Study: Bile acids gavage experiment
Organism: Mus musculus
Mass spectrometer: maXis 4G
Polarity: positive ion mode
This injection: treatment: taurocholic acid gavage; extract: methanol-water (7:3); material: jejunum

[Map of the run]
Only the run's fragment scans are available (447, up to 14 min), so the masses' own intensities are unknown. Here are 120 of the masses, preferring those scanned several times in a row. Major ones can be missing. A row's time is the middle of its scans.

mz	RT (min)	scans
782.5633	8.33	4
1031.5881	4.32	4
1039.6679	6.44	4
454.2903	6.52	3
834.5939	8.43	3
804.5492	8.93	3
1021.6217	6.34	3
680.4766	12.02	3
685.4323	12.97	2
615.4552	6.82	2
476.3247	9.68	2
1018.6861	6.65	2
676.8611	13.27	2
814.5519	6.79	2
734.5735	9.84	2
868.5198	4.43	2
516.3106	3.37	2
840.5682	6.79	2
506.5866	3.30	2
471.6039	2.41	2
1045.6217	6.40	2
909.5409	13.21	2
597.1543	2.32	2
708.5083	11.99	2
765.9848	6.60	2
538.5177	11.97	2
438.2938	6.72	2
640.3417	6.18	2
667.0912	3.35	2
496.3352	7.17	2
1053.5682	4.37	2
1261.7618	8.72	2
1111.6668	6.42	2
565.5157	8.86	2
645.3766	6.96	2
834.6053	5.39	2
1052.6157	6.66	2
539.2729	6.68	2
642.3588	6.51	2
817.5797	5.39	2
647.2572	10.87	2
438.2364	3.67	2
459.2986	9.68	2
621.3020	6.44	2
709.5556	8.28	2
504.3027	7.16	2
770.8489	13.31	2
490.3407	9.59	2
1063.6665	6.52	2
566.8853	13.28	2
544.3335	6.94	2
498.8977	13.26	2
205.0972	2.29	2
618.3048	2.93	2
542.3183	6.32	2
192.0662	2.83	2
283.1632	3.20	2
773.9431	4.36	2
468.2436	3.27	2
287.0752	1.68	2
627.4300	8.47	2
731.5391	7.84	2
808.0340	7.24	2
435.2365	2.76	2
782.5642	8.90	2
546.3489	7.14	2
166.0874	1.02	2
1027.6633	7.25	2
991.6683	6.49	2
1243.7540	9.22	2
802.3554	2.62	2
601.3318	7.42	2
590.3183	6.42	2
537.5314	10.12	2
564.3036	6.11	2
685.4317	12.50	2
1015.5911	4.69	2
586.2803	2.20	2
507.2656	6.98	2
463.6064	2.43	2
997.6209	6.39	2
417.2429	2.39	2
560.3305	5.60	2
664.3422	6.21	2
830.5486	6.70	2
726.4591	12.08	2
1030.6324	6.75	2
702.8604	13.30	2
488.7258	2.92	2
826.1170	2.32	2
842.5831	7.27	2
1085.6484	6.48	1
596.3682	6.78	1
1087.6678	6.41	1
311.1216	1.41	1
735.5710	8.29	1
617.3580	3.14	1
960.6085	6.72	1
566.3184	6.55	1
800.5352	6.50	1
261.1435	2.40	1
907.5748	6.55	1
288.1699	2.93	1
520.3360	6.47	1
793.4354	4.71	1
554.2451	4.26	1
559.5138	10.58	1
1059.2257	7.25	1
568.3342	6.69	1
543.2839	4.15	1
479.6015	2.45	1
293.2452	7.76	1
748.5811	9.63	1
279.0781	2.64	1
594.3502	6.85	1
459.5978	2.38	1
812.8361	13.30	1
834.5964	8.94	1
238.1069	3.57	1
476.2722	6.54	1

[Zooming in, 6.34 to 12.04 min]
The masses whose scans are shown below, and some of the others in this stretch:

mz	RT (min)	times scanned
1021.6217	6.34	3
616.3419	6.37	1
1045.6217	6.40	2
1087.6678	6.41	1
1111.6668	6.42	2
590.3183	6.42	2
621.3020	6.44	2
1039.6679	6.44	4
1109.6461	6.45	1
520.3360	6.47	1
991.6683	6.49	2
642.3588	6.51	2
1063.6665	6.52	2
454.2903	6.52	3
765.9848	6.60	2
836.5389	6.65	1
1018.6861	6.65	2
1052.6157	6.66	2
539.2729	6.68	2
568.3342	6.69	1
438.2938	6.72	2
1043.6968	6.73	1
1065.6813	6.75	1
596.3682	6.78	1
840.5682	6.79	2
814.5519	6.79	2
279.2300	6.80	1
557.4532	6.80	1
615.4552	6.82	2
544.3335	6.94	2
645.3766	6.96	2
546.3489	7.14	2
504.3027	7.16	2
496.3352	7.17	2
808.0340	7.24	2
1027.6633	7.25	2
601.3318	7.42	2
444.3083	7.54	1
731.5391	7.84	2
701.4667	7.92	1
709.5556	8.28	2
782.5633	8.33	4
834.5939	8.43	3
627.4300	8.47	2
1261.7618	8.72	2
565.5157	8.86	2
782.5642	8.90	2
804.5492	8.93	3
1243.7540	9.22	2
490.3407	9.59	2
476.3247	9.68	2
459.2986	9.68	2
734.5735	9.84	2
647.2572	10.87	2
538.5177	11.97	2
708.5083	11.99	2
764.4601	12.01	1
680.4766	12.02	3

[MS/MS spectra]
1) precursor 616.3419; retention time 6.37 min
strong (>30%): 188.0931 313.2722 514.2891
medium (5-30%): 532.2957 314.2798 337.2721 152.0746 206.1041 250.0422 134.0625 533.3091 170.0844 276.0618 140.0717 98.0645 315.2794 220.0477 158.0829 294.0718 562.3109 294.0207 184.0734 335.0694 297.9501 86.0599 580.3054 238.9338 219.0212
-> Ion C27H55NO12P+, likely [M+H]+ of C27H54NO12P; structure open. Confidence 0.85.
Candidates for C27H54NO12P [M+H]+, with the chance of each: CCCCCCCCCCCCCCCC(=O)OCC(O)COP(=O)(O)OCCNCC1(O)OCC(O)C(O)C1O, p=41%; CCCCCCCCCCCCCCCC(=O)OC(CO)COP(=O)(O)OCCNCC1(O)OCC(O)C(O)C1O, p=13%; other, p=46%
Fragment ions: 533.3091 C23H50O11P+ (C4H5NO lost); 337.2721 C21H37O3+; 313.2722 C19H37O3+; 276.0618 C10H15NO6P+; 219.0212 C11H8O3P+; 206.1041 C8H16NO5+; 188.0931 C8H14NO4+; 184.0734 C5H15NO4P+; 140.0717 C7H10NO2+; 86.0599 C4H8NO+

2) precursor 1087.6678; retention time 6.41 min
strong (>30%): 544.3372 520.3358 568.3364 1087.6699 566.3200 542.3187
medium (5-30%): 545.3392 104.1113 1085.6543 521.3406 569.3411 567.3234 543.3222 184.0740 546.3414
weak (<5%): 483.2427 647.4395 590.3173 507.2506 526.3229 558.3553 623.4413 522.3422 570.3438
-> The ion is C56H101N2O14P2+. A better scan would help confirm this. Some main peaks are unassigned, so the spectrum may be mixed.

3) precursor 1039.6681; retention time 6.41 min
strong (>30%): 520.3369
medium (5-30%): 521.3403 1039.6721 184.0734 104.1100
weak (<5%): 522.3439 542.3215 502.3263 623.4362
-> Ion formula probably C52H101N2O14P2+. A better scan would help confirm this. Some main peaks are unassigned, so the spectrum may be mixed.

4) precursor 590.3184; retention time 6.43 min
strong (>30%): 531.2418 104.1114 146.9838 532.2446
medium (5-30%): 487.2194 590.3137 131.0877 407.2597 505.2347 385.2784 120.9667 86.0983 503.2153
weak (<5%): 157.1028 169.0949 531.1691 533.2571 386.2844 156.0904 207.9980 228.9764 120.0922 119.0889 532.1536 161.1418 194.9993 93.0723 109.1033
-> The ion is C30H50NNaO7P+. Some main peaks are unassigned, so the spectrum may be mixed.

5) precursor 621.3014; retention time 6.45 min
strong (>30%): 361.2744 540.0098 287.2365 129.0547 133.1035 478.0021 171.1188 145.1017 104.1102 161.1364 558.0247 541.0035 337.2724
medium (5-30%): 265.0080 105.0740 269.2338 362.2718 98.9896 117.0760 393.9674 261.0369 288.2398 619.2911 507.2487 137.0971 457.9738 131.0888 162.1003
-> The ion is C29H50O12P+. A better scan would help confirm this. Some main peaks are unassigned, so the spectrum may be mixed.

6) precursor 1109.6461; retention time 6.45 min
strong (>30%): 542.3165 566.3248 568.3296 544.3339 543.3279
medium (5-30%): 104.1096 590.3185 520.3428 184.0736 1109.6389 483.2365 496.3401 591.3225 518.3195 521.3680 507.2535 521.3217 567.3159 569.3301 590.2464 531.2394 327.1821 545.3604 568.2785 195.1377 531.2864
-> Ion formula probably C56H100N2NaO14P2+. A better scan would help confirm this. Some main peaks are unassigned, so the spectrum may be mixed.

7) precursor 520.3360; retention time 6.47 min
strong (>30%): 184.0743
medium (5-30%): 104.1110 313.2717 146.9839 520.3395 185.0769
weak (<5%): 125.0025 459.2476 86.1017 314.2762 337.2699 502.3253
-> Ion C26H51NO7P+, likely [M+H]+ of C26H50NO7P; structure open. A better scan would help confirm this. Confidence 0.76.
Fragment ions: 520.3395 precursor; 184.0743 C5H15NO4P+; 146.9839 C4H4O4P+

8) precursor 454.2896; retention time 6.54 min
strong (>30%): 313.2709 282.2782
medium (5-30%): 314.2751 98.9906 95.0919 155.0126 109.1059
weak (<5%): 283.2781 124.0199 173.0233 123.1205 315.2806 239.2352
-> The ion is C21H45NO7P+. A better scan would help confirm this.

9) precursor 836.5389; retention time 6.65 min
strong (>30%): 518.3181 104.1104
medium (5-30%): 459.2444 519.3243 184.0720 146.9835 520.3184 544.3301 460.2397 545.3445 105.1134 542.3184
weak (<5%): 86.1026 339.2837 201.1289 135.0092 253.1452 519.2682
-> Ion formula probably C44H80NNaO10P+. Another ion of the same compound would help confirm this.

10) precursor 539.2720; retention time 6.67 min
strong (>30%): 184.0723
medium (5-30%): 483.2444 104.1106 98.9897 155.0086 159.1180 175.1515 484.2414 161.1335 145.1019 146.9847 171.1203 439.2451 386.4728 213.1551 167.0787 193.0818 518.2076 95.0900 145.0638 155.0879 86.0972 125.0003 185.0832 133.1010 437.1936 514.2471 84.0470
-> Ion formula probably C24H40N6O6P+. Confidence 0.61.
Fragment ions: 437.1936 C20H30N4O5P+ (C4H10N2O lost); 161.1335 C12H17+; 159.1180 C12H15+; 145.1019 C11H13+; 133.1010 C10H13+; 86.0972 C5H12N+

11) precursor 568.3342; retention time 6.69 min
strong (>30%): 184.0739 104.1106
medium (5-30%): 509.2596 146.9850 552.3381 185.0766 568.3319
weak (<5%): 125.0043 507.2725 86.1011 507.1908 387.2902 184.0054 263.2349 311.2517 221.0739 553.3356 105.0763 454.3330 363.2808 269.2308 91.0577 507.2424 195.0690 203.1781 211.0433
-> Probably LPC 22:6, C30H50NO7P, as [M+H]+. A better scan would help confirm this. Confidence 0.70.
Fragment ions: 184.0739 C5H15NO4P+; 146.9850 C4H4O4P+

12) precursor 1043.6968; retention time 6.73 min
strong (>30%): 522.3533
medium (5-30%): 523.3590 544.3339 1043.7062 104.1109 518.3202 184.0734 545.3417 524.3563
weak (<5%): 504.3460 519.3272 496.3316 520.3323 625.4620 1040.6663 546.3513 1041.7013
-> The ion is C52H105N2O14P2+. Some main peaks are unassigned, so the spectrum may be mixed.

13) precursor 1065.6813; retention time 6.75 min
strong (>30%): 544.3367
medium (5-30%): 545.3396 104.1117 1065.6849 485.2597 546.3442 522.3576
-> The ion is C52H104N2NaO14P2+. Some main peaks are unassigned, so the spectrum may be mixed.

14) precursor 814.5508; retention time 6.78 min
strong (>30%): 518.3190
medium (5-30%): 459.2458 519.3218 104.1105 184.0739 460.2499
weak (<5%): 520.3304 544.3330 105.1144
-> Ion formula probably C44H81NO10P+. A better scan would help confirm this. Confidence 0.56.
Fragment ions: 184.0739 C5H15NO4P+

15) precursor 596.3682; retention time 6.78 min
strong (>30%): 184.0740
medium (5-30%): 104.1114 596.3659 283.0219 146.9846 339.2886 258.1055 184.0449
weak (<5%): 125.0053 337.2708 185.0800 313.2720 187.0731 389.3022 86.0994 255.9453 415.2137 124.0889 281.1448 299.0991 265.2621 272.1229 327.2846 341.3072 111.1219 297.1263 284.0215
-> Tentatively the lipid LPC 24:6 (C32H54NO7P, [M+H]+). Confidence 0.55.
Fragment ions: 596.3659 precursor; 339.2886 C21H39O3+; 184.0740 C5H15NO4P+; 146.9846 C4H4O4P+

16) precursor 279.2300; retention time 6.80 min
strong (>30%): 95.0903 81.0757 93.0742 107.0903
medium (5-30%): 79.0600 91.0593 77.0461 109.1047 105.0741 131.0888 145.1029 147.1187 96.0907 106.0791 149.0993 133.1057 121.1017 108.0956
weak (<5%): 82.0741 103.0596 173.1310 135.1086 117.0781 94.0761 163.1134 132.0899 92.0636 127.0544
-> The ion is C18H31O2+. Some main peaks are unassigned, so the spectrum may be mixed.

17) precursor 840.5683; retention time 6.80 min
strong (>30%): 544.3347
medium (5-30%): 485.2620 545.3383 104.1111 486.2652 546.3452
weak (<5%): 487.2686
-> Tentatively the lipid PC 36:2;O2 (C44H84NO10P, [M+Na]+). Another ion of the same compound would help confirm this. Confidence 0.64.
Fragment ions: 544.3347 C26H52NNaO7P+

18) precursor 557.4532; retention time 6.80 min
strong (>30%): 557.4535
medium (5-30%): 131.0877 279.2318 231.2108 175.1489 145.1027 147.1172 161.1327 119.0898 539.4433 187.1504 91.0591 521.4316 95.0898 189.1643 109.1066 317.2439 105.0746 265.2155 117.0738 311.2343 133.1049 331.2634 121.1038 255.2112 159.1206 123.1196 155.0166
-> Ion formula probably C36H61O4+.

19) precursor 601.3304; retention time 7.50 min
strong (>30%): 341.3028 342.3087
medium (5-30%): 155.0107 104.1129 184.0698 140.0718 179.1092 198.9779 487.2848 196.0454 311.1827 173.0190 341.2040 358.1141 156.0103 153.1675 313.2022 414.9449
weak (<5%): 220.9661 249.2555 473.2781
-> Ion formula probably C27H54O12P+. A better scan would help confirm this.

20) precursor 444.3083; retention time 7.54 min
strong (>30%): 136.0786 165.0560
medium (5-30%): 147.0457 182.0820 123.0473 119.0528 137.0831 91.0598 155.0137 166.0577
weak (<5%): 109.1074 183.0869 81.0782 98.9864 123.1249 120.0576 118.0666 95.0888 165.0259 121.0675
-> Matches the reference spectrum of FA 18:2 amide of tyrosine: C27H41NO4, ion [M+H]+.
Fragment ions: 182.0820 C9H12NO3+; 165.0560 C9H9O3+

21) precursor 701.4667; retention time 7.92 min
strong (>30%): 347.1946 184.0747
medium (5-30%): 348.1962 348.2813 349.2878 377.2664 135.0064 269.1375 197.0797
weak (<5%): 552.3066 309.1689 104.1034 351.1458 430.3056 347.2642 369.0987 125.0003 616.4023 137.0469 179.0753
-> Ranked ion formulas (unconfirmed): C38H66N2NaO8+, score 0.09. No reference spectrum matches.

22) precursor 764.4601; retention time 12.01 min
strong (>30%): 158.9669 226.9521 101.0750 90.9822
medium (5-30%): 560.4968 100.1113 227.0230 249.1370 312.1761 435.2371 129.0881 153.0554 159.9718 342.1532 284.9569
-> By mass alone: 153.0554 C8H9O3+, 100.1113 C6H14N+. Formula: undetermined. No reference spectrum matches.

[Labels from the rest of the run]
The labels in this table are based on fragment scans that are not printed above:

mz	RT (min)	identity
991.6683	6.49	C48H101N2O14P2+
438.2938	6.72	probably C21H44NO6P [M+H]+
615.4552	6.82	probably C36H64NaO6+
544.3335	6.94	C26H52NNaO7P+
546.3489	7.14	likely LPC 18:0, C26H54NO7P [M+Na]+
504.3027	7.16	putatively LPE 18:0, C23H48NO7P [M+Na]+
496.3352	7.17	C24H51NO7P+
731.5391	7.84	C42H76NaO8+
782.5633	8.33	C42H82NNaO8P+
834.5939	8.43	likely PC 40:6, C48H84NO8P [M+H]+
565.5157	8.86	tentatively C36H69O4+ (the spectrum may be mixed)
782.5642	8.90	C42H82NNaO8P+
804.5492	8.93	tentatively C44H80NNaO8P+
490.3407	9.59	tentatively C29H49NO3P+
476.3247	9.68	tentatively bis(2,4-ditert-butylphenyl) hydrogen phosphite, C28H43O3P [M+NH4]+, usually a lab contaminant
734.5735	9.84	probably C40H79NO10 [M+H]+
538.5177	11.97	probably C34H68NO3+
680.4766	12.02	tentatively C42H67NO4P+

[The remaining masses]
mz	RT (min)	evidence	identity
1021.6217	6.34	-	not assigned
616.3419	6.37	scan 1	probably C27H54NO12P [M+H]+
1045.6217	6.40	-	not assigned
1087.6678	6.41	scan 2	probably C56H101N2O14P2+ (the spectrum may be mixed)
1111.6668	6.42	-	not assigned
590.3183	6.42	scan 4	probably C30H50NNaO7P+ (the spectrum may be mixed)
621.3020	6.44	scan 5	probably C29H50O12P+ (the spectrum may be mixed)
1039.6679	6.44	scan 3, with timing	probably [2M+H]+ of the molecule that gives 520.3360 (C26H50NO7P)
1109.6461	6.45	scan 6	tentatively C56H100N2NaO14P2+ (the spectrum may be mixed)
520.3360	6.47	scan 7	probably C26H50NO7P [M+H]+
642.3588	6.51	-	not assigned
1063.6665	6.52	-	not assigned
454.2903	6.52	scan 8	probably C21H45NO7P+
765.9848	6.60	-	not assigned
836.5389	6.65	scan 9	tentatively C44H80NNaO10P+
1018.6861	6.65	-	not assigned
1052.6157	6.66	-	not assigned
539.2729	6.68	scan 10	tentatively C24H40N6O6P+
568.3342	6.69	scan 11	likely LPC 22:6, C30H50NO7P [M+H]+
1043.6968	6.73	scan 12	probably C52H105N2O14P2+ (the spectrum may be mixed)
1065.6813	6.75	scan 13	probably C52H104N2NaO14P2+ (the spectrum may be mixed)
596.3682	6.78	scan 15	tentatively LPC 24:6, C32H54NO7P [M+H]+
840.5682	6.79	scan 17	tentatively PC 36:2;O2, C44H84NO10P [M+Na]+
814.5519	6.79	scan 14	tentatively C44H81NO10P+
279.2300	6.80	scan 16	probably C18H31O2+ (the spectrum may be mixed)
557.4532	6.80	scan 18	tentatively C36H61O4+
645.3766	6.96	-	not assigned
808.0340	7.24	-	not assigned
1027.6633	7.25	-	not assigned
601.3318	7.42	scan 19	tentatively C27H54O12P+
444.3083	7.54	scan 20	putatively FA 18:2 amide of tyrosine, C27H41NO4 [M+H]+
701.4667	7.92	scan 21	not assigned
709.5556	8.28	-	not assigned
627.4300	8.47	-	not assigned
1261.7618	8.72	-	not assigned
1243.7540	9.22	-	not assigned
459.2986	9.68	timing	probably [M+H]+ of the molecule that gives 476.3247 (C28H43O3P), usually a lab contaminant
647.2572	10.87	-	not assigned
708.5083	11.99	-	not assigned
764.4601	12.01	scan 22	not assigned

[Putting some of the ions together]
- At 6.47 min, 2 masses probably come from one molecule, C26H50NO7P: 520.3360 [M+H]+ and 1039.6679 [2M+H]+.
- At 9.68 min, 2 masses probably come from one molecule, tentatively bis(2,4-ditert-butylphenyl) hydrogen phosphite (C28H43O3P), usually a lab contaminant: 476.3247 [M+NH4]+ and 459.2986 [M+H]+.